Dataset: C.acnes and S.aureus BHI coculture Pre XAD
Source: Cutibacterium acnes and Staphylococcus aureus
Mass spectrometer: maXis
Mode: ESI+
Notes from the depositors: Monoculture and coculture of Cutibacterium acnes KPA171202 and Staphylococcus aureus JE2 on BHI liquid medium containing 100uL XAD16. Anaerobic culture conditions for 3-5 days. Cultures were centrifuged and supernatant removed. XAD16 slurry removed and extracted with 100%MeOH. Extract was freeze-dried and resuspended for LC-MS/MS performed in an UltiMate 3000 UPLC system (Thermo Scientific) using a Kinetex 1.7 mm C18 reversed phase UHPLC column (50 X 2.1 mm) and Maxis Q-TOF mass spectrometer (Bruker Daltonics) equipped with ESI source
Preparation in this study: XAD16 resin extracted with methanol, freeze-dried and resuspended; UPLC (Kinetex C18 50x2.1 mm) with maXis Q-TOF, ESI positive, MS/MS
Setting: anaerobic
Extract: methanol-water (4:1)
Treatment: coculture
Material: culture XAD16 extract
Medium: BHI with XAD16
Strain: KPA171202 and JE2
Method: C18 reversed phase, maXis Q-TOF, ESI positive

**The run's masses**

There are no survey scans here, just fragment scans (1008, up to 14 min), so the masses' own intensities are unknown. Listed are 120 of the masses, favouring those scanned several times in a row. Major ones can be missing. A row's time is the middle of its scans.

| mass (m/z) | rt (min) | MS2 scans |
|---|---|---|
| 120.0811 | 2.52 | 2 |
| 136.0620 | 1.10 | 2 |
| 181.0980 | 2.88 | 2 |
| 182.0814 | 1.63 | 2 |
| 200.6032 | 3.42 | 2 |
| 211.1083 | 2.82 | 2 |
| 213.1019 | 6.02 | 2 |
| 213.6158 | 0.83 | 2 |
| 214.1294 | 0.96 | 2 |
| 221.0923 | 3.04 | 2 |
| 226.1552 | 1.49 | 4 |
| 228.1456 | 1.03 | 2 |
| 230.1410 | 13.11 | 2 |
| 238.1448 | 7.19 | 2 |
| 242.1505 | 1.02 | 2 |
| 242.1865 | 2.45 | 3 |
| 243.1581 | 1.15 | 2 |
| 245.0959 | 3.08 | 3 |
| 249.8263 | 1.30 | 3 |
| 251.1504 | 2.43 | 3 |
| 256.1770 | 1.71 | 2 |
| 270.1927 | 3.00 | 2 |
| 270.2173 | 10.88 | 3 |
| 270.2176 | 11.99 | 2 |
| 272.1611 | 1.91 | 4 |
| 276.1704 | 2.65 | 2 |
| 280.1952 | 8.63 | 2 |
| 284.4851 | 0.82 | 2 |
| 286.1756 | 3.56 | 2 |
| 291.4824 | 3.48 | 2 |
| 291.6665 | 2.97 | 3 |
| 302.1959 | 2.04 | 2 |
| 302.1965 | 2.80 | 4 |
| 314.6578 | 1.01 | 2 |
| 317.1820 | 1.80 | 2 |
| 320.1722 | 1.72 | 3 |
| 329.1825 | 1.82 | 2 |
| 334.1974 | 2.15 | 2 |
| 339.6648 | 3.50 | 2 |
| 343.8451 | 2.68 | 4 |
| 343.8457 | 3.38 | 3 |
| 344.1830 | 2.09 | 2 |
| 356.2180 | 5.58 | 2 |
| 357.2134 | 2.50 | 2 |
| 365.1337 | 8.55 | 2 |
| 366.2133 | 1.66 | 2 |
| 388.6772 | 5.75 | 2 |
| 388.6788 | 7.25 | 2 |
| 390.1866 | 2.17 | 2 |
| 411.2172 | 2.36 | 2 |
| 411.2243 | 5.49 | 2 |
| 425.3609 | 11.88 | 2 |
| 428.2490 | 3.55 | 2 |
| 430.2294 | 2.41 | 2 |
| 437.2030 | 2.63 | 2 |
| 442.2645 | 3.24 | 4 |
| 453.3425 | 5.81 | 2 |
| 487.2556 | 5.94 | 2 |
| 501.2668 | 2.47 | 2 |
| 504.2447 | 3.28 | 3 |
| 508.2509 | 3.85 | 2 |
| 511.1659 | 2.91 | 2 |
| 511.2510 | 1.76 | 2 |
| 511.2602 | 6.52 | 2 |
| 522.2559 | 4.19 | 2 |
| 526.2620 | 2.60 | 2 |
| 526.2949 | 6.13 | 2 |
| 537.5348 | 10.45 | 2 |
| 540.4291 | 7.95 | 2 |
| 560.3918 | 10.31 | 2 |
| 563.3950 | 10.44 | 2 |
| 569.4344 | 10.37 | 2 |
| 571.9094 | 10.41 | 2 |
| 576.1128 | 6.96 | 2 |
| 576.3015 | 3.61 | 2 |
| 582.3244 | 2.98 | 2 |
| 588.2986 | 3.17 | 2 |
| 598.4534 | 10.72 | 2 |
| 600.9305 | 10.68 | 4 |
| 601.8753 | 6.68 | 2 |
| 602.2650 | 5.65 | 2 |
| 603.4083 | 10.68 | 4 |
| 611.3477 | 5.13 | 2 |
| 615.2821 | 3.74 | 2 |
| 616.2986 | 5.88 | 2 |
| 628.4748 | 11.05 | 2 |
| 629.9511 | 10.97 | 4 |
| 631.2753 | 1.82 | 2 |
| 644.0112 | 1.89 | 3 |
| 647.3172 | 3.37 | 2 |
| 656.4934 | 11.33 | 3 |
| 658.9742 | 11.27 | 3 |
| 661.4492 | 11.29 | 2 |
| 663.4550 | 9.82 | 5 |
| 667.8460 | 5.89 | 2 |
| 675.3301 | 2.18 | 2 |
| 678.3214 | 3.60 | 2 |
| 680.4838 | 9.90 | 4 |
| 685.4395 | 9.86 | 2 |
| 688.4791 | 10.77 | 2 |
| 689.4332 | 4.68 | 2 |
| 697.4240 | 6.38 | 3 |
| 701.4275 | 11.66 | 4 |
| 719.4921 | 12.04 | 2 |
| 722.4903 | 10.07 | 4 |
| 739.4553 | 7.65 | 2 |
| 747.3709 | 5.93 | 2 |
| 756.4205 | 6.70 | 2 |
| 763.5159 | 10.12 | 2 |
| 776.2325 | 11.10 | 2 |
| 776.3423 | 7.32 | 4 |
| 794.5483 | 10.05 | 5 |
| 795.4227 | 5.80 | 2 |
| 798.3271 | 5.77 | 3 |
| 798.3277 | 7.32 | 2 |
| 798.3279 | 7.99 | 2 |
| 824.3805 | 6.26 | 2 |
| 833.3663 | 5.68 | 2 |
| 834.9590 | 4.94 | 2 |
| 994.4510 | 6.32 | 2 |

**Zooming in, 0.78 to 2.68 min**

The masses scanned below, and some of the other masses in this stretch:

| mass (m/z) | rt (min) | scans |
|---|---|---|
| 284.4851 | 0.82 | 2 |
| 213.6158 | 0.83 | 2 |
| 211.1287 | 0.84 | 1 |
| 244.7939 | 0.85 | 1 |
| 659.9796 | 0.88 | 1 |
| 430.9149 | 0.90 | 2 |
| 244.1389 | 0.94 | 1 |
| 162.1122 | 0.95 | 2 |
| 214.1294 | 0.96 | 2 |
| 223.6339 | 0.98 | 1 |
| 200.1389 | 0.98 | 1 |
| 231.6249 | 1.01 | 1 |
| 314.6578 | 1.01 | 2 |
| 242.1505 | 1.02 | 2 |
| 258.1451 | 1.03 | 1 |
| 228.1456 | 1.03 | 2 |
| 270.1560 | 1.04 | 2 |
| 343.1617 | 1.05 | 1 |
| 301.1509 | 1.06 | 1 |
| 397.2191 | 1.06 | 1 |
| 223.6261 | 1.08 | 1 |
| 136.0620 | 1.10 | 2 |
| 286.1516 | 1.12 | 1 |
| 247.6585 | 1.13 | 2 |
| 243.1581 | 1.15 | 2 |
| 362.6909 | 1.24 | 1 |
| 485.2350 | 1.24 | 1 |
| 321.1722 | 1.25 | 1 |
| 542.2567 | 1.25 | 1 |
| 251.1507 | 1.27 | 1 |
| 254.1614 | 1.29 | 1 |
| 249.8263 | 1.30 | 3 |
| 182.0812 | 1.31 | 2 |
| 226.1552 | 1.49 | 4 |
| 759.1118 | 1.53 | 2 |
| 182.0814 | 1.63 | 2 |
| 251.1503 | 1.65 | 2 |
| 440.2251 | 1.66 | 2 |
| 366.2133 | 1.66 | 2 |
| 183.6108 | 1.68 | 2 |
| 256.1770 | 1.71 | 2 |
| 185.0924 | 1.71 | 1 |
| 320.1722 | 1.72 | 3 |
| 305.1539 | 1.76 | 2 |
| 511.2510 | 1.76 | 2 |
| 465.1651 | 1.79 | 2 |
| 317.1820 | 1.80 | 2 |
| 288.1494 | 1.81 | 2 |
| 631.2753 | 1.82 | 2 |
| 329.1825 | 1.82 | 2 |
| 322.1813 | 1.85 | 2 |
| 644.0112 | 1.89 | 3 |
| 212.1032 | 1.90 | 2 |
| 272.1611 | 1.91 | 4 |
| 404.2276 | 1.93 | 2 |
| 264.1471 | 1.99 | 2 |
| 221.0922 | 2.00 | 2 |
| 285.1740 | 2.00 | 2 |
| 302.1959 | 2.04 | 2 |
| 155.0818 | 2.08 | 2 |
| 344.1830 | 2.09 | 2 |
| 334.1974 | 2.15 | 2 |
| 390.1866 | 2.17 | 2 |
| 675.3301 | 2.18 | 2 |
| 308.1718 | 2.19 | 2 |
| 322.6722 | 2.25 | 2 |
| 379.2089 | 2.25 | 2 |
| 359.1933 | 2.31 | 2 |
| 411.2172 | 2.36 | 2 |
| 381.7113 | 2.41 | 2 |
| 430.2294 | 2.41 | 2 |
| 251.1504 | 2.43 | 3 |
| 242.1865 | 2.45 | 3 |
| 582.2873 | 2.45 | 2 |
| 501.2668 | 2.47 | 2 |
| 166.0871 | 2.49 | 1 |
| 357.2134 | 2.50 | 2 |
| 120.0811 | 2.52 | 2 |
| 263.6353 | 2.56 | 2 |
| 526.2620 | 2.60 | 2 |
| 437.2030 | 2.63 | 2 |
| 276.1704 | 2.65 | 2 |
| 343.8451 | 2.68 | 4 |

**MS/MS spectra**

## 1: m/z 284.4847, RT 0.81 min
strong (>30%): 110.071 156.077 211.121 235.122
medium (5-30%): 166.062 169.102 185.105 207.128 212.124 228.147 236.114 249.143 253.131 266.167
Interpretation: Formula: undetermined. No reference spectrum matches.

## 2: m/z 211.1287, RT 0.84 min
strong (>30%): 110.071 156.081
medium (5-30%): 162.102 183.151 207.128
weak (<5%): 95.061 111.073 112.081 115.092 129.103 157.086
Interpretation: By mass alone: 110.071 C5H8N3+. Often a marker: 110.071 (histidine immonium); isomers are possible. Formula: undetermined. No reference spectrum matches.

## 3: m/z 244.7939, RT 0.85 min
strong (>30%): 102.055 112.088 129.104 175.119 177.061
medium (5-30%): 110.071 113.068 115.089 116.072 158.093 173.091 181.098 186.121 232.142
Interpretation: Formula: undetermined. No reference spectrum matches.

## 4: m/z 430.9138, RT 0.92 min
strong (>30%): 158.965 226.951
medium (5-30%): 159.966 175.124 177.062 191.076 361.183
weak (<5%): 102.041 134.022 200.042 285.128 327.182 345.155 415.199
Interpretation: Reads as salt cluster ion. (p = 0.95)

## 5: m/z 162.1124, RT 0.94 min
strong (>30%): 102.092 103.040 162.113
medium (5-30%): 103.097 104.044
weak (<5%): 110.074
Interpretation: The ion is C7H16NO3+. This scan alone may not settle the call.

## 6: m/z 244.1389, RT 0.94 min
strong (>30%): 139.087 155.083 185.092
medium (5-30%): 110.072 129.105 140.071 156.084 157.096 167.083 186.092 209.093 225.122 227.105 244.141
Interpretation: By mass alone: 140.071 C7H10NO2+. Formula: undetermined. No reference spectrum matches.

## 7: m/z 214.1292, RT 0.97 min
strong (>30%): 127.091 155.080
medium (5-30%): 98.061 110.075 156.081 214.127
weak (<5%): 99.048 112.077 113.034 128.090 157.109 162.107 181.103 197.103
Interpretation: C8H16N5O2+; most likely C8H15N5O2 as [M+H]+. No structure assigned. This scan alone may not settle the call. (p = 0.92).
Ranked candidates for C8H15N5O2 [M+H]+: 2-[3-[(2S)-3,6-dioxopiperazin-2-yl]propyl]guanidine, NC(N)=NCCCC1NC(=O)CNC1=O 43% | none of these 57%
Annotated peaks: 98.061 C5H8NO+ | 113.034 C4H5N2O2+ | 155.080 C5H9N5O+•

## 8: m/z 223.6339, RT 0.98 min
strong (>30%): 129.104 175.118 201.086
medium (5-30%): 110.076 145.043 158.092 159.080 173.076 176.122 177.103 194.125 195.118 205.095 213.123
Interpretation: Formula: undetermined. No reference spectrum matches.

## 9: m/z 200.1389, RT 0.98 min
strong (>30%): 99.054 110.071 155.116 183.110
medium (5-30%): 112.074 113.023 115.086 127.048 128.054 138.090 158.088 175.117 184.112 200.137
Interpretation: Ion formula probably C9H18N3O2+. This scan alone may not settle the call. Much of the strong signal is not assigned to this ion.

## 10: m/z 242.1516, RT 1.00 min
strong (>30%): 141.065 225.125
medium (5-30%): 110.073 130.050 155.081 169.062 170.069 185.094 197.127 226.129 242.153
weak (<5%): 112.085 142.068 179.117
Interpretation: Neutral losses: NH3 to 225.125. By mass alone: 130.050 C5H8NO3+. Formula: undetermined. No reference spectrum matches.

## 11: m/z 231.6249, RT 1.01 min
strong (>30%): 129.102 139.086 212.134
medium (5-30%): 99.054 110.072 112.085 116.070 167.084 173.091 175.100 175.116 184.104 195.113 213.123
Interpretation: Formula: undetermined. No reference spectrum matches.

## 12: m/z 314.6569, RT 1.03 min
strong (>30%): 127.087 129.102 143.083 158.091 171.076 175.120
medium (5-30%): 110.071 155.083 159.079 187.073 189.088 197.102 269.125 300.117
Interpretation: By mass alone: 110.071 C5H8N3+. Often a marker: 110.071 (histidine immonium); isomers are possible. Formula: undetermined. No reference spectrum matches.

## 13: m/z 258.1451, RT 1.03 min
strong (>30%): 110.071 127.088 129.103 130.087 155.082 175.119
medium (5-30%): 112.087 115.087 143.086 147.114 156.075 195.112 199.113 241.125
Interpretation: C11H20N3O4+; most likely C11H19N3O4 as [M+H]+. No structure assigned.

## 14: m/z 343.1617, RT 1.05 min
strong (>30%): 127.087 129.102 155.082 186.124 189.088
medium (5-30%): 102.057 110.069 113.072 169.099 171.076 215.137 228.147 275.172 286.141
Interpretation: By mass alone: 171.076 C7H11N2O3+, 155.082 C7H11N2O2+, 113.072 C5H9N2O+. Formula: undetermined. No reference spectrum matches.

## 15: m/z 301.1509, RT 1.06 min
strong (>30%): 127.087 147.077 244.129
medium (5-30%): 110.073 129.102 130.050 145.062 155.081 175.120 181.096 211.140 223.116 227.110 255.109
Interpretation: C12H21N4O5+; most likely C12H20N4O5 as [M+H]+. No structure assigned. This scan alone may not settle the call. (p = 0.88).
Ranked candidates for C12H20N4O5 [M+H]+: Gly-Pro-Gln, NCC(=O)N1CCCC1C(=O)NC(CCC(N)=O)C(=O)O 40% | none of these 60%
Annotated peaks: 127.087 C6H11N2O+ | 129.102 C6H13N2O+ | 130.050 C5H8NO3+ | 145.062 C5H9N2O3+ | 147.077 C5H11N2O3+ | 155.081 C7H11N2O2+ | 175.120 C6H15N4O2+ | 244.129 C10H18N3O4+ | 255.109 C10H15N4O4+

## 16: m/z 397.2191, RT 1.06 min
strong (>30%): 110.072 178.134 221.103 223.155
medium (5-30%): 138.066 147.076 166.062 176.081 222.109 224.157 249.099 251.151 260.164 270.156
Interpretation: Tentatively CC(C)CC(NC(=O)C(N)Cc1cnc[nH]1)C(=O)NC(CCC(N)=O)C(=O)O or a related isomer (C17H28N6O5, [M+H]+). (p = 0.52).
Ranked candidates for C17H28N6O5 [M+H]+: CC(C)CC(NC(=O)C(N)Cc1cnc[nH]1)C(=O)NC(CCC(N)=O)C(=O)O 10% | CCC(C)C(NC(=O)C(N)Cc1cnc[nH]1)C(=O)NC(CCC(N)=O)C(=O)O 4% | none of these 86%
Annotated peaks: 110.072 C5H8N3+ | 138.066 C6H8N3O+ | 147.076 C5H11N2O3+ | 166.062 C7H8N3O2+ | 176.081 C9H10N3O+ | 178.134 C10H16N3+ | 221.103 C10H13N4O2+ | 249.099 C11H13N4O3+ | 251.151 C12H19N4O2+ | 270.156 C11H20N5O3+

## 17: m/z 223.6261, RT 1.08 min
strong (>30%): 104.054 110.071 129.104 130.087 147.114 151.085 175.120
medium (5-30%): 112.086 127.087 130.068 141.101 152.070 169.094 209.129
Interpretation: Formula: undetermined. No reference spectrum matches.

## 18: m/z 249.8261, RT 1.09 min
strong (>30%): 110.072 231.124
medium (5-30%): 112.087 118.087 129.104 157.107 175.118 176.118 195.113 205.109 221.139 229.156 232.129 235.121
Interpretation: Formula: undetermined. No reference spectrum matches.

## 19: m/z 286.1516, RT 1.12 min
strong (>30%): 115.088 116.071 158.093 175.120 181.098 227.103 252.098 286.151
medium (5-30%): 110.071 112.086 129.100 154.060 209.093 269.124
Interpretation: C11H20N5O4+; most likely C11H19N5O4 as [M+H]+. No structure assigned. (p = 0.84). Likely class: Carboxylic acids and derivatives.
Ranked candidates for C11H19N5O4 [M+H]+: NC(N)=NCCCC(NC(=O)C1CCC(=O)N1)C(=O)O 20% | none of these 80%
Annotated peaks: 110.071 C5H8N3+ | 116.071 C5H10NO2+ | 154.060 C6H8N3O2+ | 158.093 C6H12N3O2+ | 175.120 C6H15N4O2+ | 181.098 C9H13N2O2+ | 209.093 C10H13N2O3+ | 227.103 C10H15N2O4+ | 269.124 C11H17N4O4+ | 286.151 precursor

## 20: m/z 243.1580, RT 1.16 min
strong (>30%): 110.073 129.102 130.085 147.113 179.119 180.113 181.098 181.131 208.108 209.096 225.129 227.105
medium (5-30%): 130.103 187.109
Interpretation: Formula: undetermined. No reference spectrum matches.

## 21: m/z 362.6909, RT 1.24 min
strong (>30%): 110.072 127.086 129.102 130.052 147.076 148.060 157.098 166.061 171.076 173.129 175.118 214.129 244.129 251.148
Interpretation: By mass alone: 147.076 C5H11N2O3+. Formula: undetermined. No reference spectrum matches.

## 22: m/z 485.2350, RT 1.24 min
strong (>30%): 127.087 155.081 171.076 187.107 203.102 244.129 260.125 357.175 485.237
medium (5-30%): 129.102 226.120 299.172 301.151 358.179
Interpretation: By mass alone: 127.087 C6H11N2O+. Formula: undetermined. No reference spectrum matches.

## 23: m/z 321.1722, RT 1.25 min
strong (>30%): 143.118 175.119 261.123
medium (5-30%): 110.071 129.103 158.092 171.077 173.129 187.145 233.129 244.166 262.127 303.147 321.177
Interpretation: By mass alone: 129.103 C6H13N2O+, 110.071 C5H8N3+. Formula: undetermined. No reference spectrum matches.

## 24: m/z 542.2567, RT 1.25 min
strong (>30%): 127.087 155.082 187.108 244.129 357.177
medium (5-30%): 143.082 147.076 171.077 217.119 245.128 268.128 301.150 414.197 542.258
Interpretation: By mass alone: 147.076 C5H11N2O3+, 127.087 C6H11N2O+. Formula: undetermined. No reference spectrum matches.

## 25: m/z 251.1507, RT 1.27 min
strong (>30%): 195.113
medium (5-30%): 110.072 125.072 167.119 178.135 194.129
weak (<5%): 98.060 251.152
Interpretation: C12H19N4O2+; most likely C12H18N4O2 as [M+H]+. No structure assigned. (p = 0.85). Likely class: Carboxylic acids and derivatives.
Ranked candidates for C12H18N4O2 [M+H]+: Cyclo(histidyl-leucyl), CC(C)CC1NC(=O)C(Cc2cnc[nH]2)NC1=O 37% | none of these 63%
Annotated peaks: 110.072 C5H8N3+ | 125.072 C6H9N2O+ | 167.119 C9H15N2O+ | 178.135 C10H16N3+ | 194.129 C10H16N3O+ | 195.113 C10H15N2O2+ | 251.152 precursor

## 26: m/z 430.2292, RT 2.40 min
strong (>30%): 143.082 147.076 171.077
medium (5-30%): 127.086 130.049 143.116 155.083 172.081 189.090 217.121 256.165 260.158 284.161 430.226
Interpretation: C18H32N5O7+; most likely C18H31N5O7 as [M+H]+. No structure assigned. (p = 0.95).
Annotated peaks: 127.086 C6H11N2O+ | 143.082 C6H11N2O2+ | 171.077 C7H11N2O3+ | 189.090 C12H13O2+ | 217.121 C12H15N3O+• | 256.165 C12H22N3O3+ | 284.161 C13H22N3O4+ | 430.226 precursor

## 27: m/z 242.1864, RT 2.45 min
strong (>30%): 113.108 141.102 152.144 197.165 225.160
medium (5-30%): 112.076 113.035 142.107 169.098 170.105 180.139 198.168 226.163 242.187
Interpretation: C12H24N3O2+; most likely C12H23N3O2 as [M+H]+. No structure assigned. (p = 0.85).
Ranked candidates for C12H23N3O2 [M+H]+: 3-(4-aminobutyl)-6-(2-methylpropyl)piperazine-2,5-dione, CC(C)CC1NC(=O)C(CCCCN)NC1=O 25% | 3-(4-aminobutyl)-6-[(2S)-butan-2-yl]piperazine-2,5-dione, CCC(C)C1NC(=O)C(CCCCN)NC1=O (in silico) 6% | none of these 69%
Annotated peaks: 112.076 C6H10NO+ | 113.035 C4H5N2O2+ | 113.108 C6H13N2+ | 141.102 C7H13N2O+ | 152.144 C10H18N+ | 169.098 C8H13N2O2+ | 180.139 C11H18NO+ | 197.165 C11H21N2O+ | 225.160 C12H21N2O2+ | 242.187 precursor

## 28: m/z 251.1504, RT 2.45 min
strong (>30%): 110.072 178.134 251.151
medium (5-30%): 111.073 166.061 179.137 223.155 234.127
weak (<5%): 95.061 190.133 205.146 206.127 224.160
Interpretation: The ion is C12H19N4O2+. (p = 1.00).
Ranked candidates for C12H18N4O2 [M+H]+: Cyclo(histidyl-leucyl), CC(C)CC1NC(=O)C(Cc2cnc[nH]2)NC1=O 10% | none of these 90%
Annotated peaks: 110.072 C5H8N3+ | 166.061 C7H8N3O2+ | 178.134 C10H16N3+ | 223.155 C11H19N4O+ | 251.151 precursor

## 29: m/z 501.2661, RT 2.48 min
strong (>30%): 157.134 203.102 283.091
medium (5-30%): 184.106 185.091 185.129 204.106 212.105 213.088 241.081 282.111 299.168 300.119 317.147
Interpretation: C21H37N6O8+; most likely C21H36N6O8 as [M+H]+. No structure assigned. (p = 0.98). Likely class: Polypeptides.
Ranked candidates for C21H36N6O8 [M+H]+: CC(C)CC(NC(=O)C(C)N)C(=O)NC(CC(N)=O)C(=O)N1CCCC1C(=O)NC(CO)C(=O)O (in silico) 7% | CCC(C)C(NC(=O)C(C)N)C(=O)NC(CC(N)=O)C(=O)N1CCCC1C(=O)NC(CO)C(=O)O (in silico) 4% | none of these 89%
Annotated peaks: 157.134 C8H17N2O+ | 185.129 C9H17N2O2+ | 203.102 C8H15N2O4+ | 241.081 C10H13N2O5+ | 283.091 C10H13N5O5+• | 299.168 C8H23N6O6+ | 300.119 C12H18N3O6+ | 317.147 C12H21N4O6+

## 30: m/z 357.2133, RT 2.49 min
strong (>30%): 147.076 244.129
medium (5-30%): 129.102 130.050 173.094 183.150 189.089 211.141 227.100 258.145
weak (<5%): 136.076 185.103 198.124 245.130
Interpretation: C16H29N4O5+; most likely C16H28N4O5 as [M+H]+. No structure assigned. (p = 0.95).
Ranked candidates for C16H28N4O5 [M+H]+: Ile-Pro-Gln, CCC(C)C(N)C(=O)N1CCCC1C(=O)NC(CCC(N)=O)C(=O)O 22% | Leu-Pro-Gln, CC(C)CC(N)C(=O)N1CCCC1C(=O)NC(CCC(N)=O)C(=O)O 11% | none of these 67%
Annotated peaks: 129.102 C6H13N2O+ | 130.050 C5H8NO3+ | 136.076 C8H10NO+ | 147.076 C5H11N2O3+ | 183.150 C10H19N2O+ | 185.103 C7H13N4O2+ | 211.141 C6H19N4O4+ | 244.129 C10H18N3O4+ | 258.145 C11H20N3O4+

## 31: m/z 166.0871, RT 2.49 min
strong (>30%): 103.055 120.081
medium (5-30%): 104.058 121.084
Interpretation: C9H11NO2, seen as [M+H]+; assigned to Phenylalanine, NC(Cc1ccccc1)C(=O)O. (p = 0.93).
Ranked candidates for C9H11NO2 [M+H]+: Phenylalanine, NC(Cc1ccccc1)C(=O)O 93% | none of these 7%
Annotated peaks: 103.055 C8H7+ | 120.081 C8H10N+ phenylalanine immonium

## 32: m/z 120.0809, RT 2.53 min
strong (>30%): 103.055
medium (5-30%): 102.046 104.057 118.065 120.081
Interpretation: The ion is C8H10N+. Possibly formed in the source. (p = 1.00).
Annotated peaks: 103.055 C8H7+ | 120.081 precursor

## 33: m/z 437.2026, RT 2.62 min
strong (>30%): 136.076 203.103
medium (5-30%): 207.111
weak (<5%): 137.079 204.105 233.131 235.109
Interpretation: C20H29N4O7+; most likely C20H28N4O7 as [M+H]+. No structure assigned. (p = 0.92). Likely class: Polypeptides.
Ranked candidates for C20H28N4O7 [M+H]+: CC(N)C(=O)NC(Cc1ccc(O)cc1)C(=O)N1CCCC1C(=O)NC(CO)C(=O)O (in silico) 21% | none of these 79%
Annotated peaks: 136.076 C8H10NO+ | 203.103 C8H15N2O4+

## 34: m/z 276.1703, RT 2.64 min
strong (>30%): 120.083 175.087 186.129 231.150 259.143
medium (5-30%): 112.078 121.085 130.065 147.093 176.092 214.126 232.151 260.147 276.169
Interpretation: The ion is C15H22N3O2+. (p = 1.00).
Ranked candidates for C15H21N3O2 [M+H]+: 3-(4-aminobutyl)-6-benzylpiperazine-2,5-dione, NCCCCC1NC(=O)C(Cc2ccccc2)NC1=O 18% | CC(C)(N)CC1NC(=O)C(Cc2ccccc2)NC1=O (in silico) 3% | none of these 79%
Annotated peaks: 130.065 C9H8N+ | 175.087 C10H11N2O+ | 186.129 C13H16N+ | 231.150 C14H19N2O+ | 259.143 C15H19N2O2+ | 276.169 precursor

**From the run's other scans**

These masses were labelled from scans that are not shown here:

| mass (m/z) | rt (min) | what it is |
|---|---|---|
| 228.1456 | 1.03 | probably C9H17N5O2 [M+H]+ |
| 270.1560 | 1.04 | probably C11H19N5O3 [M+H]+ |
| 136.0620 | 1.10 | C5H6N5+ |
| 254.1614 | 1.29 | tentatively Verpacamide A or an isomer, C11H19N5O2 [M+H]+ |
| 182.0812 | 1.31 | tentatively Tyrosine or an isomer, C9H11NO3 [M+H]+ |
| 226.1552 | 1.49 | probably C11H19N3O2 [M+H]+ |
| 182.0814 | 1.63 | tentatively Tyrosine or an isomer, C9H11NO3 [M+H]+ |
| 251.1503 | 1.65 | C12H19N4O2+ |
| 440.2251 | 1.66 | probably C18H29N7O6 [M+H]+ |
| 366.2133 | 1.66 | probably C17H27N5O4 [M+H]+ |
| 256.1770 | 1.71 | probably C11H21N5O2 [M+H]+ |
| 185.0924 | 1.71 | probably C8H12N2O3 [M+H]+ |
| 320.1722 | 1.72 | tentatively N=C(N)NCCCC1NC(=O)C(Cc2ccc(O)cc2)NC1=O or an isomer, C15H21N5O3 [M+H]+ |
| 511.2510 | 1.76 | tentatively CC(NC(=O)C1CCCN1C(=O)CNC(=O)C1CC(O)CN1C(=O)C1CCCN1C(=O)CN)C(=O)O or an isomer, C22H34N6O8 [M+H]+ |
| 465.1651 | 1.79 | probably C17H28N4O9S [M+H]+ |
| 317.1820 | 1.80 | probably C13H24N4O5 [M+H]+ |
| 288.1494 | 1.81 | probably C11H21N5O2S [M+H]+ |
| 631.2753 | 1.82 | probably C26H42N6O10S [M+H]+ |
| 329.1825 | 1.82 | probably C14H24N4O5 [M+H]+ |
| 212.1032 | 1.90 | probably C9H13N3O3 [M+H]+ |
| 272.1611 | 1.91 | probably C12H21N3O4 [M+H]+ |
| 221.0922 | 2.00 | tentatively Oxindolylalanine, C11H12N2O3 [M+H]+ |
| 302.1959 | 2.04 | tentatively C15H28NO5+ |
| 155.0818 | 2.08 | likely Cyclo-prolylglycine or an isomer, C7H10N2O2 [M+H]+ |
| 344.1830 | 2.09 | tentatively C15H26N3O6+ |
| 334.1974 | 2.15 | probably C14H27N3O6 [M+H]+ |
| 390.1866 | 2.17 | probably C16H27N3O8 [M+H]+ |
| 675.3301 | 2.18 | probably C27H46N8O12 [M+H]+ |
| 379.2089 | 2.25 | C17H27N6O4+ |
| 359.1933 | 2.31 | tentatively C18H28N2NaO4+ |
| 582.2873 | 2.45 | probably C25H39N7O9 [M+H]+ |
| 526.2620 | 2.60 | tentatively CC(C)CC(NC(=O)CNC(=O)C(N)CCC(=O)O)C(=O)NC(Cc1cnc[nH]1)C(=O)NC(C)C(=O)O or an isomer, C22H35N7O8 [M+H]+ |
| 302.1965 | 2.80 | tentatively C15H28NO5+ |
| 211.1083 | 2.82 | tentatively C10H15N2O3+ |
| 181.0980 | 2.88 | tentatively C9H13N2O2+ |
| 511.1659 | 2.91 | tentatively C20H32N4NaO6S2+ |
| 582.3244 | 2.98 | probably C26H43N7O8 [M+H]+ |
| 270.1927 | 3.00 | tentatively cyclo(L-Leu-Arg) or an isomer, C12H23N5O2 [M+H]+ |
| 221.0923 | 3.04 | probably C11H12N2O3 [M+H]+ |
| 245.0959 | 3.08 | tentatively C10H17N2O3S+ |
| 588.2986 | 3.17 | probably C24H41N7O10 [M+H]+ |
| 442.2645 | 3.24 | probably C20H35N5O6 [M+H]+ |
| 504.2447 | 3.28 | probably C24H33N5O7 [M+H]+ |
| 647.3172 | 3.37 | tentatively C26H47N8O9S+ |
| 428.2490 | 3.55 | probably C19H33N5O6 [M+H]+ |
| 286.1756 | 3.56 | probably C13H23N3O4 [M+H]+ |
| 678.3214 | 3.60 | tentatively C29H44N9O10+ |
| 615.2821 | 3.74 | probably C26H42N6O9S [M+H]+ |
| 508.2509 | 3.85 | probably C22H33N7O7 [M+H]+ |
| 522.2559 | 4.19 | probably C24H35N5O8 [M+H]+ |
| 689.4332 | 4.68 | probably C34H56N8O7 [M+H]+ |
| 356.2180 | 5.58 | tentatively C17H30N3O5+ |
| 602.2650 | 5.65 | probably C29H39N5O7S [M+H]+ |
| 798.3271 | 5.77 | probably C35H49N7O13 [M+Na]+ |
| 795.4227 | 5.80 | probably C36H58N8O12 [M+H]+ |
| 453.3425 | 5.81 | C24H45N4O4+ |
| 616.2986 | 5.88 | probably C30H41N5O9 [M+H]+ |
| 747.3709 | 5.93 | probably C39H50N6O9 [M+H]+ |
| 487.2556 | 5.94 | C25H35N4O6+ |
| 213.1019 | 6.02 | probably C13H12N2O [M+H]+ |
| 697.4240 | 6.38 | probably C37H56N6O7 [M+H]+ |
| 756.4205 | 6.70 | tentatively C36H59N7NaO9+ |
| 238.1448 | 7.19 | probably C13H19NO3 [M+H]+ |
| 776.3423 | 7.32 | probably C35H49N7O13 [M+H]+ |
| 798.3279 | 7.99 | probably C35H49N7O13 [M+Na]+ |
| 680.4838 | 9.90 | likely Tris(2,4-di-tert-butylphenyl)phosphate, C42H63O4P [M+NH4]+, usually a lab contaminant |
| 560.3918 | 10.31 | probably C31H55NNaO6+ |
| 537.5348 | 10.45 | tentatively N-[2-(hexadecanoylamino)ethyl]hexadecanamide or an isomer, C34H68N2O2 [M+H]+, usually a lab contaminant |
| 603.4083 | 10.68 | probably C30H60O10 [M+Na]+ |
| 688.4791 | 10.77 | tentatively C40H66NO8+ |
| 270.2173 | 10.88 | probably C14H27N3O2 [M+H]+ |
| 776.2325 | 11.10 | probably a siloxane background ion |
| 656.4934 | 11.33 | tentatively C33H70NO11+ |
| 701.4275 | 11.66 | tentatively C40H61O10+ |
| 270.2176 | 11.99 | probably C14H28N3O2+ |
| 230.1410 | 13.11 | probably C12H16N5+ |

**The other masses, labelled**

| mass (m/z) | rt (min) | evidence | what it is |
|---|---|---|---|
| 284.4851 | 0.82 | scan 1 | not assigned |
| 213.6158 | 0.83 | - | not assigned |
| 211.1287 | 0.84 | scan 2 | not assigned |
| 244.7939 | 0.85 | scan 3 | not assigned |
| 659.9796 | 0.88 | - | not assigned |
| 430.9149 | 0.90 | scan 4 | probably a salt cluster ion |
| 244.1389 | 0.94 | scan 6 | not assigned |
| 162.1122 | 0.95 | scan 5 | probably C7H16NO3+ |
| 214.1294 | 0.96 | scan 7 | probably C8H15N5O2 [M+H]+ |
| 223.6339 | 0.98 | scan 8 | not assigned |
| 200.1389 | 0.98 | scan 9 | tentatively C9H18N3O2+ (the spectrum may be mixed) |
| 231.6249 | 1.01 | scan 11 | not assigned |
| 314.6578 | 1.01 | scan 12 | not assigned |
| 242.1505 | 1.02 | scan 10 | not assigned |
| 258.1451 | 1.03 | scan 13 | probably C11H19N3O4 [M+H]+ |
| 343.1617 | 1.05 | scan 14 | not assigned |
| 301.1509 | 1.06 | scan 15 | probably C12H20N4O5 [M+H]+ |
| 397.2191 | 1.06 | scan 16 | tentatively CC(C)CC(NC(=O)C(N)Cc1cnc[nH]1)C(=O)NC(CCC(N)=O)C(=O)O or an isomer, C17H28N6O5 [M+H]+ |
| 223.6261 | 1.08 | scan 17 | not assigned |
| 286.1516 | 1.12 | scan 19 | probably C11H19N5O4 [M+H]+ |
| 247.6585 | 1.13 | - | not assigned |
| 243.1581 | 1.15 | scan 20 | not assigned |
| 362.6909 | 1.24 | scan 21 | not assigned |
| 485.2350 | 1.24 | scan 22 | not assigned |
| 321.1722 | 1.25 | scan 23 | not assigned |
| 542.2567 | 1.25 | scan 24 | not assigned |
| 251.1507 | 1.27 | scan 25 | probably C12H18N4O2 [M+H]+ |
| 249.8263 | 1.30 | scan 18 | not assigned |
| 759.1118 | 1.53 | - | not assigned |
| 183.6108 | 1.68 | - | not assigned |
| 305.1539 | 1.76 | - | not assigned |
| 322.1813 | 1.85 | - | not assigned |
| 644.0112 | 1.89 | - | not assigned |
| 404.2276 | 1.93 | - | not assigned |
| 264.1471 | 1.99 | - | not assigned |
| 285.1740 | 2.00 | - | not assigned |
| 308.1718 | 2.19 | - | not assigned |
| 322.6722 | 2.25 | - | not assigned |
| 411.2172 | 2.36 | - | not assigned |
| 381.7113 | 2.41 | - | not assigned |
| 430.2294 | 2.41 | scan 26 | probably C18H31N5O7 [M+H]+ |
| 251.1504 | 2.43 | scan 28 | C12H19N4O2+ |
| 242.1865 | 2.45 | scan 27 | probably C12H23N3O2 [M+H]+ |
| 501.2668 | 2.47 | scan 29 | probably C21H36N6O8 [M+H]+ |
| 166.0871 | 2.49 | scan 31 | Phenylalanine, C9H11NO2 [M+H]+ |
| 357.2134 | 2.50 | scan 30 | probably C16H28N4O5 [M+H]+ |
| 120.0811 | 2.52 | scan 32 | C8H10N+ |
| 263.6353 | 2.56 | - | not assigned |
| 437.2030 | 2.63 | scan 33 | probably C20H28N4O7 [M+H]+ |
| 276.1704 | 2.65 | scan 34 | C15H22N3O2+ |
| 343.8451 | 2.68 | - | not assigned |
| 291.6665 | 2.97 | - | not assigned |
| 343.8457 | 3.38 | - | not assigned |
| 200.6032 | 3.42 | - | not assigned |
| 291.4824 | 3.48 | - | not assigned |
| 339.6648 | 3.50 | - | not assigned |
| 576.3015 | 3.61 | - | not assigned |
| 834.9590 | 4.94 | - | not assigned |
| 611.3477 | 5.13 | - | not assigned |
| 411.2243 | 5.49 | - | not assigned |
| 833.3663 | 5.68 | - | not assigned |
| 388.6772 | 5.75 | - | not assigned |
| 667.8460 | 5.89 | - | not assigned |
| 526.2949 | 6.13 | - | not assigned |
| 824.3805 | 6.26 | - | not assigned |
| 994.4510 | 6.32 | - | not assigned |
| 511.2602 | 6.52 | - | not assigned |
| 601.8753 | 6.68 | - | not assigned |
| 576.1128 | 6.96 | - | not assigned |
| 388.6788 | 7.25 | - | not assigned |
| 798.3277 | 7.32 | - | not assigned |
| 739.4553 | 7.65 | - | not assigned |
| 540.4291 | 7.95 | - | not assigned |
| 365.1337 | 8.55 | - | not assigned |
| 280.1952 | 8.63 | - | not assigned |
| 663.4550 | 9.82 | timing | probably [M+H]+ of the molecule that gives 680.4838 (likely Tris(2,4-di-tert-butylphenyl)phosphate), usually a lab contaminant |
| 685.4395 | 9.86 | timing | probably [M+Na]+ of the molecule that gives 680.4838 (likely Tris(2,4-di-tert-butylphenyl)phosphate), usually a lab contaminant |
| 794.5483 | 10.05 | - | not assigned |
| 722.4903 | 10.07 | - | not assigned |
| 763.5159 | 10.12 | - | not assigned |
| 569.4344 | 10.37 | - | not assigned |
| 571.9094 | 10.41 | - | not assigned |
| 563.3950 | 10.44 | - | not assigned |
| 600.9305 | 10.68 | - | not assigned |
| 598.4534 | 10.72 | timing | probably [M+NH4]+ of the molecule that gives 603.4083 (C30H60O10) |
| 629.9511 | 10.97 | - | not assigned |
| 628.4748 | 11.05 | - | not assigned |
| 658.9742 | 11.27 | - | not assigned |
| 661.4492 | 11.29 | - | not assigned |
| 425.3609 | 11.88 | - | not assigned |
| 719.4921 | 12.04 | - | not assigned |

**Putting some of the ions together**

- At 9.90 min, 3 masses probably come from one molecule, likely Tris(2,4-di-tert-butylphenyl)phosphate (C42H63O4P), usually a lab contaminant: 680.4838 [M+NH4]+, 663.4550 [M+H]+ and 685.4395 [M+Na]+.
- At 10.68 min, 2 masses probably come from one molecule, C30H60O10: 603.4083 [M+Na]+ and 598.4534 [M+NH4]+.